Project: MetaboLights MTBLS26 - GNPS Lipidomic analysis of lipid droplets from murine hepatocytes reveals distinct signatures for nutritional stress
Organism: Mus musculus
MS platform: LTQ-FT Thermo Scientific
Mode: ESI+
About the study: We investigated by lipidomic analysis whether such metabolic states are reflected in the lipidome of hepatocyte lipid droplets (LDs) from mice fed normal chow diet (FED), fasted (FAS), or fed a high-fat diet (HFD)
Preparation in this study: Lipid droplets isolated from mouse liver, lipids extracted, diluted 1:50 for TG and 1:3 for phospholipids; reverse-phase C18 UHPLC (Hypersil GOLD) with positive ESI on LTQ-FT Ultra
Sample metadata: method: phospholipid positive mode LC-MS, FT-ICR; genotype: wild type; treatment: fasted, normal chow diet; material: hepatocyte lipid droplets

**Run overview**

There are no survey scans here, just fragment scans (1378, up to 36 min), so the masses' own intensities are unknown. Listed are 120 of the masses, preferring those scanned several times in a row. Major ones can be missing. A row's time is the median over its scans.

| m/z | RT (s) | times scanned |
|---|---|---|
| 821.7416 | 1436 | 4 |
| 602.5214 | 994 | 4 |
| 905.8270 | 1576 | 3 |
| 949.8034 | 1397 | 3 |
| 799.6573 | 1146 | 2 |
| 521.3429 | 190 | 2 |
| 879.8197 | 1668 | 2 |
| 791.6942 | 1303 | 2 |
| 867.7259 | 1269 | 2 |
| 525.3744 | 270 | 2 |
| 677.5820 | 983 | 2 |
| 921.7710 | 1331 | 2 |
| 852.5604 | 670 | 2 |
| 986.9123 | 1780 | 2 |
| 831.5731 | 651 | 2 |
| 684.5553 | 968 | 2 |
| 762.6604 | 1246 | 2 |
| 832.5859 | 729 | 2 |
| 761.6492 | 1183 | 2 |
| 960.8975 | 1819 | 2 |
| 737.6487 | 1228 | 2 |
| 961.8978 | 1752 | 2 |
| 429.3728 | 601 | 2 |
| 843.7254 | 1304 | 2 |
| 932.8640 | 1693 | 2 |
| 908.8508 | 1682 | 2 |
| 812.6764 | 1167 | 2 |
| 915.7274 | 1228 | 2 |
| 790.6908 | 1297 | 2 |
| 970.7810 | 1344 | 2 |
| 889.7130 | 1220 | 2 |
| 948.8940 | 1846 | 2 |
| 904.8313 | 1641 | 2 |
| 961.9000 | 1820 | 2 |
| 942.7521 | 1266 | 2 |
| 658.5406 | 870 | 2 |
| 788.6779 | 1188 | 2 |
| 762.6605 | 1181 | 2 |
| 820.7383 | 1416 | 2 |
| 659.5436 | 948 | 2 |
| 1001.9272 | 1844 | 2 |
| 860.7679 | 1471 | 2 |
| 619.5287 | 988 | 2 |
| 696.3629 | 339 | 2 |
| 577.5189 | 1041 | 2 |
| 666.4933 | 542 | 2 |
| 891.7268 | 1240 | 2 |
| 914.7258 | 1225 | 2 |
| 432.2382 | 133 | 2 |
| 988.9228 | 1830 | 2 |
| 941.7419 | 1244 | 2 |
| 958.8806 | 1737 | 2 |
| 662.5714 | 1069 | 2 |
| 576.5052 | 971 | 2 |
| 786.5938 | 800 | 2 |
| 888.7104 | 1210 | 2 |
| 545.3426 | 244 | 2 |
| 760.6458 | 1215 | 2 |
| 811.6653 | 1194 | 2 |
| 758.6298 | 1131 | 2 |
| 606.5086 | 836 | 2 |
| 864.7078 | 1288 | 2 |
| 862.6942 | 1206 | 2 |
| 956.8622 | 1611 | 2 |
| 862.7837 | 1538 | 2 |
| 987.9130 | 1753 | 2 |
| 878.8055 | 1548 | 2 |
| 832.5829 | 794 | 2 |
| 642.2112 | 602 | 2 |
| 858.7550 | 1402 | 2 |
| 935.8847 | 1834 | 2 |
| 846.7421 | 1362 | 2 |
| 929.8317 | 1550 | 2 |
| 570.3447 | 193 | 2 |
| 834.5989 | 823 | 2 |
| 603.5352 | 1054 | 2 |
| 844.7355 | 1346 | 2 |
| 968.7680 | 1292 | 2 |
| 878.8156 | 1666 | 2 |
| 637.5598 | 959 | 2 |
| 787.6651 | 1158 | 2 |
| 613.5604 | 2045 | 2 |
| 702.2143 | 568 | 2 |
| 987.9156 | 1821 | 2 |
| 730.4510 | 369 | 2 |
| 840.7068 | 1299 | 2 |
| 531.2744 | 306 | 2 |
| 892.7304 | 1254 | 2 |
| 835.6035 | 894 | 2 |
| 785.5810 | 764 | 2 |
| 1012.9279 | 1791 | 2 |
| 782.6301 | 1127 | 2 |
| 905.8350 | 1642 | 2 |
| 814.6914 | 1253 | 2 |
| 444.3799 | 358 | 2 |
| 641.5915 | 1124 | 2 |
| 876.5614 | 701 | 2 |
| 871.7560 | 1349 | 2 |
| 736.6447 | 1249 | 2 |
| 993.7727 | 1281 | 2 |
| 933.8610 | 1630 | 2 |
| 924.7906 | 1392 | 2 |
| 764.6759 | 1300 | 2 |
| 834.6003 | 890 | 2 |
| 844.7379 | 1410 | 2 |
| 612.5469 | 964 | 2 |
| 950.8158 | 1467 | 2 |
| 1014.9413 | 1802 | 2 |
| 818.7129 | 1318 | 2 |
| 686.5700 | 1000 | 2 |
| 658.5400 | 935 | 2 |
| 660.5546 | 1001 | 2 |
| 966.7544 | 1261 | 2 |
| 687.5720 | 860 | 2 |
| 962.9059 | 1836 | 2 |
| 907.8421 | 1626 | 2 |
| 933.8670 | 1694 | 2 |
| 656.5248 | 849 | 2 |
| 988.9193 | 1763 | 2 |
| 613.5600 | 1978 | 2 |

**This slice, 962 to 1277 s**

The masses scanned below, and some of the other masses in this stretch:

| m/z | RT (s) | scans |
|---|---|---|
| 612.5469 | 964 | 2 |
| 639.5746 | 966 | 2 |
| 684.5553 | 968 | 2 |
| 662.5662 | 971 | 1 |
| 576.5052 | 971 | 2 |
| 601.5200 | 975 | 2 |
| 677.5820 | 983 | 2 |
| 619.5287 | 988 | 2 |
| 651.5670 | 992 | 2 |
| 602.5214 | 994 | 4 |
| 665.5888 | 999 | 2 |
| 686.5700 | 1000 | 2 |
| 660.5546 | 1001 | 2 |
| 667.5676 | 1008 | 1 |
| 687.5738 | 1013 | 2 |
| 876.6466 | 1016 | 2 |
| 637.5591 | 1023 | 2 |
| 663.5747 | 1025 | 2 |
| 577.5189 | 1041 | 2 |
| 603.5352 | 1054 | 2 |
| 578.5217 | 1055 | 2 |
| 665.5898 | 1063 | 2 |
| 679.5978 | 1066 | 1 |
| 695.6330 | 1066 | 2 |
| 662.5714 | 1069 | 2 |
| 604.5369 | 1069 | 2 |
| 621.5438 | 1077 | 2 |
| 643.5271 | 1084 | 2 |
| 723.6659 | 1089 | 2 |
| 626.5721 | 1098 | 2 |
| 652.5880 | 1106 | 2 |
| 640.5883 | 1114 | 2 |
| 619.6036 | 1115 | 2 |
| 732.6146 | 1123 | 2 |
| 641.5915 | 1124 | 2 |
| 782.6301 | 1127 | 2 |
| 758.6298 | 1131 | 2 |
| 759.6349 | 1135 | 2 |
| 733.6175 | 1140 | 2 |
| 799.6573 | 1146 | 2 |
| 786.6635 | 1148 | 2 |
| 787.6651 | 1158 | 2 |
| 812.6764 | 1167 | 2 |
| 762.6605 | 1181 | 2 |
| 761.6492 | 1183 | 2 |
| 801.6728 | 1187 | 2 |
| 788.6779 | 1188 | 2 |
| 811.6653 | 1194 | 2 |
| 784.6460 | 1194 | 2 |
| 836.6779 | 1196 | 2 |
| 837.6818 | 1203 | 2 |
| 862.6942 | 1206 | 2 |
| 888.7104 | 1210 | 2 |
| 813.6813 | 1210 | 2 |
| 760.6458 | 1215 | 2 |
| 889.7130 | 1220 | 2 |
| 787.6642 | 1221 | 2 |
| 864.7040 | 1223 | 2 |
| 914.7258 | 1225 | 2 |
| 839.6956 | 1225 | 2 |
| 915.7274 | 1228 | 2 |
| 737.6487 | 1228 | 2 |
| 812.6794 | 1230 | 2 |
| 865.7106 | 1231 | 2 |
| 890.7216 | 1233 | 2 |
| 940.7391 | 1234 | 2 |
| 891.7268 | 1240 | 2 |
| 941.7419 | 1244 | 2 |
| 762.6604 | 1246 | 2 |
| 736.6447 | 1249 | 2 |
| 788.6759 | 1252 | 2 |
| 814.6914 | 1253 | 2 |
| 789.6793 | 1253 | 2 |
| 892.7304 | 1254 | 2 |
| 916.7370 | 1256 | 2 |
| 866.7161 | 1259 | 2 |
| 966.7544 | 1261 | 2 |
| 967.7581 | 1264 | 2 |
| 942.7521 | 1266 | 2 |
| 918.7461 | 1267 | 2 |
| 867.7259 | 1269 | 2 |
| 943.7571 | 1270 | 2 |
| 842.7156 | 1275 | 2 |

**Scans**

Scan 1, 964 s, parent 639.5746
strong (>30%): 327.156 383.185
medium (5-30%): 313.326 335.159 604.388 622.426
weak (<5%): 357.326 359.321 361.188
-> Best ion formula, uncertain: C39H76NO5+. The selected precursor is its M+1 isotope peak.

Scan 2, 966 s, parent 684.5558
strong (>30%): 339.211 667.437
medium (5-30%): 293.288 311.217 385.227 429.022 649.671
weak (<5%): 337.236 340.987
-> Best ion formula, uncertain: C43H74NO5+. A better scan would help confirm this.
Annotated peaks: 339.211 C26H27+

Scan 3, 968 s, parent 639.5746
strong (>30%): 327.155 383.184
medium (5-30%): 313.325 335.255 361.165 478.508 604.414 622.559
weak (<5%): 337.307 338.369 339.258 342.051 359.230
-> Best ion formula, uncertain: C39H76NO5+. The selected precursor is its M+1 isotope peak.

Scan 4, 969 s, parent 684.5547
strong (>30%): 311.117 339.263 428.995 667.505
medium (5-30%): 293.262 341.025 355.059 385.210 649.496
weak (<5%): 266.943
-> Best ion formula, uncertain: C43H74NO5+. Much of the strong signal is not assigned to this ion.

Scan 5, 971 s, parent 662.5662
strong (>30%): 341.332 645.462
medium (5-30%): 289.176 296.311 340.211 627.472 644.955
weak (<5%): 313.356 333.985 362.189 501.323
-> Best ion formula, uncertain: C41H76NO5+. A better scan would help confirm this. Much of the strong signal is not assigned to this ion.

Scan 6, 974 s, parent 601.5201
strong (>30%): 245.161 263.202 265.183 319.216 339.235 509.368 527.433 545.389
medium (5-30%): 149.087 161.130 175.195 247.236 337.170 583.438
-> Best ion formula, uncertain: C39H69O4+. Much of the strong signal is not assigned to this ion.

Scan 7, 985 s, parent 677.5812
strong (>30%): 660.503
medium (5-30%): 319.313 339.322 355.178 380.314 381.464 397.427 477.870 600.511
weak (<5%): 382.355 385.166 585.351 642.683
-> Best ion formula, uncertain: C41H77N2O5+. Another ion of the same compound would help confirm this. Much of the strong signal is not assigned to this ion.

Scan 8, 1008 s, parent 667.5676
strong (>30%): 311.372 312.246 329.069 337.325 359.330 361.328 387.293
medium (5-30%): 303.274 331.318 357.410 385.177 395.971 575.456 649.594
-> Best ion formula, uncertain: C44H75O4+. Much of the strong signal is not assigned to this ion.

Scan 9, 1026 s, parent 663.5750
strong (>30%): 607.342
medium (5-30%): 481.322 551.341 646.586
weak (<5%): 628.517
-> Best ion formula, uncertain: C41H76NO5+. The selected precursor is its M+1 isotope peak.

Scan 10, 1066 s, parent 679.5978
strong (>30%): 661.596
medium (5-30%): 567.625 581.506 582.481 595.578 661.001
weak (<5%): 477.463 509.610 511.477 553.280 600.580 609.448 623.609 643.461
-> Best ion formula, uncertain: C41H79N2O5+. Another ion of the same compound would help confirm this.

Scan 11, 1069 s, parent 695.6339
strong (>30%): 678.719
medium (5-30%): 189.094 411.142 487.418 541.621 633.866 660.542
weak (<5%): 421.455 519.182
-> Reads as inorganic or metal-containing ion.

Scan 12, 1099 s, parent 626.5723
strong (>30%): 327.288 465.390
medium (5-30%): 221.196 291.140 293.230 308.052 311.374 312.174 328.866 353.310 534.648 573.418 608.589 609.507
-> Best ion formula, uncertain: C38H76NO5+. Much of the strong signal is not assigned to this ion.

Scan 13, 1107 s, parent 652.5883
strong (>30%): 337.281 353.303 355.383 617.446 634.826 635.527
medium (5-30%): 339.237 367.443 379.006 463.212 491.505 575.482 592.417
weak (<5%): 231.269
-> Best ion formula, uncertain: C40H78NO5+. Much of the strong signal is not assigned to this ion.

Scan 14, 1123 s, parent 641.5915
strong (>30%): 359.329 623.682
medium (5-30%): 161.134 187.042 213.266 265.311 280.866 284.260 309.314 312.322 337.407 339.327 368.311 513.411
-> Best ion formula, uncertain: C39H78NO5+. The selected precursor is its M+1 isotope peak.

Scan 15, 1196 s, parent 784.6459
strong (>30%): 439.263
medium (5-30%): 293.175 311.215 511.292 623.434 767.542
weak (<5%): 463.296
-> Best ion formula, uncertain: C47H87NNaO6+. Another ion of the same compound would help confirm this. Much of the strong signal is not assigned to this ion.

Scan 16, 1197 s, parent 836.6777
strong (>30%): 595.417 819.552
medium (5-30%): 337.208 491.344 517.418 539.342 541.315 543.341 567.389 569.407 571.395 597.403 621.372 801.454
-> Best ion formula, uncertain: C51H91NNaO6+. Another ion of the same compound would help confirm this. Much of the strong signal is not assigned to this ion.

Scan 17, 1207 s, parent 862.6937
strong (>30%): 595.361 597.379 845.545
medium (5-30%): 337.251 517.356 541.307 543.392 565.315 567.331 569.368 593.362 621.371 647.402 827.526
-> Best ion formula, uncertain: C53H93NNaO6+. Another ion of the same compound would help confirm this. Much of the strong signal is not assigned to this ion.

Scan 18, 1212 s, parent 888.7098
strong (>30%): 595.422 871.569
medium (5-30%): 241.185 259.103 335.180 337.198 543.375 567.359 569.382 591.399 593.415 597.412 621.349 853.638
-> Best ion formula, uncertain: C55H95NNaO6+. Another ion of the same compound would help confirm this.
Annotated peaks: 591.399 C36H56NaO5+

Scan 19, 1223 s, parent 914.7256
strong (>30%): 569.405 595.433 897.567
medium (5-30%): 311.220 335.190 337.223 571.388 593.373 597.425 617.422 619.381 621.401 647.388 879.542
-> Best ion formula, uncertain: C57H97NNaO6+. Another ion of the same compound would help confirm this.
Annotated peaks: 617.422 C38H58NaO5+ | 597.425 C39H58NaO3+

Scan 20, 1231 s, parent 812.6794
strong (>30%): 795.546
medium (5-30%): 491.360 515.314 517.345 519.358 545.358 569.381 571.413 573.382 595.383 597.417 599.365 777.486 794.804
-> Best ion formula, uncertain: C51H90NO6+. A better scan would help confirm this. Much of the strong signal is not assigned to this ion.

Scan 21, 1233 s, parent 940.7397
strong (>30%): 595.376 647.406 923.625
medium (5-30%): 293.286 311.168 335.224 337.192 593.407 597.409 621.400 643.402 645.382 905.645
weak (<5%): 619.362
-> Best ion formula, uncertain: C59H99NNaO6+. Another ion of the same compound would help confirm this. Much of the strong signal is not assigned to this ion.

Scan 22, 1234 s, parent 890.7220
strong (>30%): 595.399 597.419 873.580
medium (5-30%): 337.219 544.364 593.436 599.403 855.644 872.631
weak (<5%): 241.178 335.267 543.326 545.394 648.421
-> Best ion formula, uncertain: C57H96NO6+. Much of the strong signal is not assigned to this ion.

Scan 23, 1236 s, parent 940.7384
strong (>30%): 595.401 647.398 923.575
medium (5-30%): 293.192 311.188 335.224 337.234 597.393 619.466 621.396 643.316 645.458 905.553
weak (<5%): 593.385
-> Best ion formula, uncertain: C61H98NO6+.

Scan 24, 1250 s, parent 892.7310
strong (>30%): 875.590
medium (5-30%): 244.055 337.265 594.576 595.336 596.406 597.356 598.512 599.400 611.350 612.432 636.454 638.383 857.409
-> Best ion formula, uncertain: C57H98NO6+. A better scan would help confirm this. Much of the strong signal is not assigned to this ion.

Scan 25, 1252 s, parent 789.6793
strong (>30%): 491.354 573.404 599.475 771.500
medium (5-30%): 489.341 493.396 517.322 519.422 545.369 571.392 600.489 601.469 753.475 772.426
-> Best ion formula, uncertain: C49H90NO6+. The selected precursor is its M+1 isotope peak.

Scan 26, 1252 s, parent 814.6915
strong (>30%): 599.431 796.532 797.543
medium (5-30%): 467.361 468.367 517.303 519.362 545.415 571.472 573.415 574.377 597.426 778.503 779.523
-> Best ion formula, uncertain: C51H92NO6+. Much of the strong signal is not assigned to this ion.

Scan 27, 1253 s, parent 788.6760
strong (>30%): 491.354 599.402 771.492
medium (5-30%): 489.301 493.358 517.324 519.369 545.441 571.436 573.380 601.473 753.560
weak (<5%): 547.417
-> Best ion formula, uncertain: C49H90NO6+. A better scan would help confirm this. Much of the strong signal is not assigned to this ion.

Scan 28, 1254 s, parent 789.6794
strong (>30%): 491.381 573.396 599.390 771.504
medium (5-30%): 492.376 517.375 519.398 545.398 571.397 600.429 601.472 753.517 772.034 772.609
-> Best ion formula, uncertain: C49H90NO6+. The selected precursor is its M+1 isotope peak.

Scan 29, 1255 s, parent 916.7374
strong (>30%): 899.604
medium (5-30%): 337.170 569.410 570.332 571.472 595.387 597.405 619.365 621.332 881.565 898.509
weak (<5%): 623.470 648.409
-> Best ion formula, uncertain: C59H98NO6+. Much of the strong signal is not assigned to this ion.

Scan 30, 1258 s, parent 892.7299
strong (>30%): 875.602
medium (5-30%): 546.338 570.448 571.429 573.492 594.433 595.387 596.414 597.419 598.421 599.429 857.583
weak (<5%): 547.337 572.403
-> Best ion formula, uncertain: C57H98NO6+. A better scan would help confirm this. Much of the strong signal is not assigned to this ion.

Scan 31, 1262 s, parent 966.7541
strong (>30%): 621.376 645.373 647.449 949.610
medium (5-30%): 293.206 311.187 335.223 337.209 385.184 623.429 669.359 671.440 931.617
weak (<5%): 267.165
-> Best ion formula, uncertain: C63H100NO6+. A better scan would help confirm this. Much of the strong signal is not assigned to this ion.

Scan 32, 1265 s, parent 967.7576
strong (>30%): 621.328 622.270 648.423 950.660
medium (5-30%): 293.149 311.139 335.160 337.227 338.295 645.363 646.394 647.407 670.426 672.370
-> Best ion formula, uncertain: C63H100NO6+. The selected precursor is its M+1 isotope peak.

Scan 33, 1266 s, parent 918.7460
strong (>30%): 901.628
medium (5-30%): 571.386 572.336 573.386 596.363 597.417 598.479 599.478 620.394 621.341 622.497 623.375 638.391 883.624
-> Best ion formula, uncertain: C59H100NO6+. A better scan would help confirm this. Much of the strong signal is not assigned to this ion.

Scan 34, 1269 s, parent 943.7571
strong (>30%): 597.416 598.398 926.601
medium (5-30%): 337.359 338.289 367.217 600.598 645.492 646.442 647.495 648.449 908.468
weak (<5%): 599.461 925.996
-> Best ion formula, uncertain: C61H100NO6+. The selected precursor is its M+1 isotope peak.

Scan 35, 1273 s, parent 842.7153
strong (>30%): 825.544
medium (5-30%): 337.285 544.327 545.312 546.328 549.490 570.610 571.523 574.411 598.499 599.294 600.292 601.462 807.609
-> Best ion formula, uncertain: C53H96NO6+. A better scan would help confirm this. Much of the strong signal is not assigned to this ion.

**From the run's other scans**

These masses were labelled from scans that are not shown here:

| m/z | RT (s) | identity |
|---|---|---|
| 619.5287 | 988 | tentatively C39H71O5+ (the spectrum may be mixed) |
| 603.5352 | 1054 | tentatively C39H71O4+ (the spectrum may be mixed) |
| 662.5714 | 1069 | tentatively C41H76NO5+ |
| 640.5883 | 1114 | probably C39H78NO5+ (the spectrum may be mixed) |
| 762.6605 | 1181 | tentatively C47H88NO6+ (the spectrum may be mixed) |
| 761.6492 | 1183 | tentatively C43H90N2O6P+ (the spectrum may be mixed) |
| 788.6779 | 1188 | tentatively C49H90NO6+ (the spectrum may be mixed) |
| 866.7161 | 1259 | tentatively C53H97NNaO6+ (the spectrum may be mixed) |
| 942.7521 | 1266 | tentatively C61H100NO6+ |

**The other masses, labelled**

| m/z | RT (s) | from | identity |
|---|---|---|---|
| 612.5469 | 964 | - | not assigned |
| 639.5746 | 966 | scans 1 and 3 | perhaps an isotope peak of C39H76NO5+ |
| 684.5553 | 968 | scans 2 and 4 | tentatively C43H74NO5+ |
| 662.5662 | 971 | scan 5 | tentatively C41H76NO5+ (the spectrum may be mixed) |
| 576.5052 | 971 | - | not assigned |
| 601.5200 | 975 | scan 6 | tentatively C39H69O4+ (the spectrum may be mixed) |
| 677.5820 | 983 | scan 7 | tentatively C41H77N2O5+ (the spectrum may be mixed) |
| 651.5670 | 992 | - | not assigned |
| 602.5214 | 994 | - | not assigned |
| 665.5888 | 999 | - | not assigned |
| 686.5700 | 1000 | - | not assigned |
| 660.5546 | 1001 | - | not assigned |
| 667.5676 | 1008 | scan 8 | tentatively C44H75O4+ (the spectrum may be mixed) |
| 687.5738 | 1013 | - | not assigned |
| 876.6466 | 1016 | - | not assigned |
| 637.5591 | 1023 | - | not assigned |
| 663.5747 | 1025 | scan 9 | perhaps an isotope peak of C41H76NO5+ |
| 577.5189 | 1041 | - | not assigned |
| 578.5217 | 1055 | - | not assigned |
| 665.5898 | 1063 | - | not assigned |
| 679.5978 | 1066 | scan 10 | tentatively C41H79N2O5+ |
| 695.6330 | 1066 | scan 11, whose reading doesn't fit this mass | not assigned |
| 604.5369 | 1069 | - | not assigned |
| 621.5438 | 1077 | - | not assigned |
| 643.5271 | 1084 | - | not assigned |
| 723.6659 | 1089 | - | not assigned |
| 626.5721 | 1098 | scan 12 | tentatively C38H76NO5+ (the spectrum may be mixed) |
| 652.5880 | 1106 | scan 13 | tentatively C40H78NO5+ (the spectrum may be mixed) |
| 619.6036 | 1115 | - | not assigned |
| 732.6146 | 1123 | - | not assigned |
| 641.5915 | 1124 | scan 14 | perhaps an isotope peak of C39H78NO5+ |
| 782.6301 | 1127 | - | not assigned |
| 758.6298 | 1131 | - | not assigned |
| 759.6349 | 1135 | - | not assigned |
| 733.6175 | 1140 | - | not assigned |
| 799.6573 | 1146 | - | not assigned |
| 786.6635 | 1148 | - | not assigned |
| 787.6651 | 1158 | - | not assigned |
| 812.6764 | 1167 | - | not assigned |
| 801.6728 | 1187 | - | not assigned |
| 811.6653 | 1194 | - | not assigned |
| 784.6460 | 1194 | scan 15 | tentatively C47H87NNaO6+ (the spectrum may be mixed) |
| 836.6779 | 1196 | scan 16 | tentatively C51H91NNaO6+ (the spectrum may be mixed) |
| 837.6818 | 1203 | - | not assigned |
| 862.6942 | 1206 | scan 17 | tentatively C53H93NNaO6+ (the spectrum may be mixed) |
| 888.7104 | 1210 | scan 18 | tentatively C55H95NNaO6+ |
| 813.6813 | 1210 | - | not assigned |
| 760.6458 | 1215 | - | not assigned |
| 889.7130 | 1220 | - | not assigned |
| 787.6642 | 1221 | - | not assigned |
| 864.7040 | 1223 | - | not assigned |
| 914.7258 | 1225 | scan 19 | tentatively C57H97NNaO6+ |
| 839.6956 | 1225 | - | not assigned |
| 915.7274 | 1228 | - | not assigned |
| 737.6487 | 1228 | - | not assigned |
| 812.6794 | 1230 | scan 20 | tentatively C51H90NO6+ (the spectrum may be mixed) |
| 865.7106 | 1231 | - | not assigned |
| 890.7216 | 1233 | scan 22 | tentatively C57H96NO6+ (the spectrum may be mixed) |
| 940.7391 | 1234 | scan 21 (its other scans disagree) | tentatively C59H99NNaO6+ (the spectrum may be mixed) |
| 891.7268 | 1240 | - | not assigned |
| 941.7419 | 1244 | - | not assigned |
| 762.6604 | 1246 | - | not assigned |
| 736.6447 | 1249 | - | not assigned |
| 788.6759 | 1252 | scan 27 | tentatively C49H90NO6+ (the spectrum may be mixed) |
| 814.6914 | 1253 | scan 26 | tentatively C51H92NO6+ (the spectrum may be mixed) |
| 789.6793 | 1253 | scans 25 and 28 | perhaps an isotope peak of C49H90NO6+ |
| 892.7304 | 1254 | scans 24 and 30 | tentatively C57H98NO6+ (the spectrum may be mixed) |
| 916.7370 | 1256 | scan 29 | tentatively C59H98NO6+ (the spectrum may be mixed) |
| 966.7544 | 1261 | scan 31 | tentatively C63H100NO6+ (the spectrum may be mixed) |
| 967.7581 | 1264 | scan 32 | perhaps an isotope peak of C63H100NO6+ |
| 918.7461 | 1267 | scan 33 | tentatively C59H100NO6+ (the spectrum may be mixed) |
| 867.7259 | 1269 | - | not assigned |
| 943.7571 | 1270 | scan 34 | perhaps an isotope peak of C61H100NO6+ |
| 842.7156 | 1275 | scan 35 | tentatively C53H96NO6+ (the spectrum may be mixed) |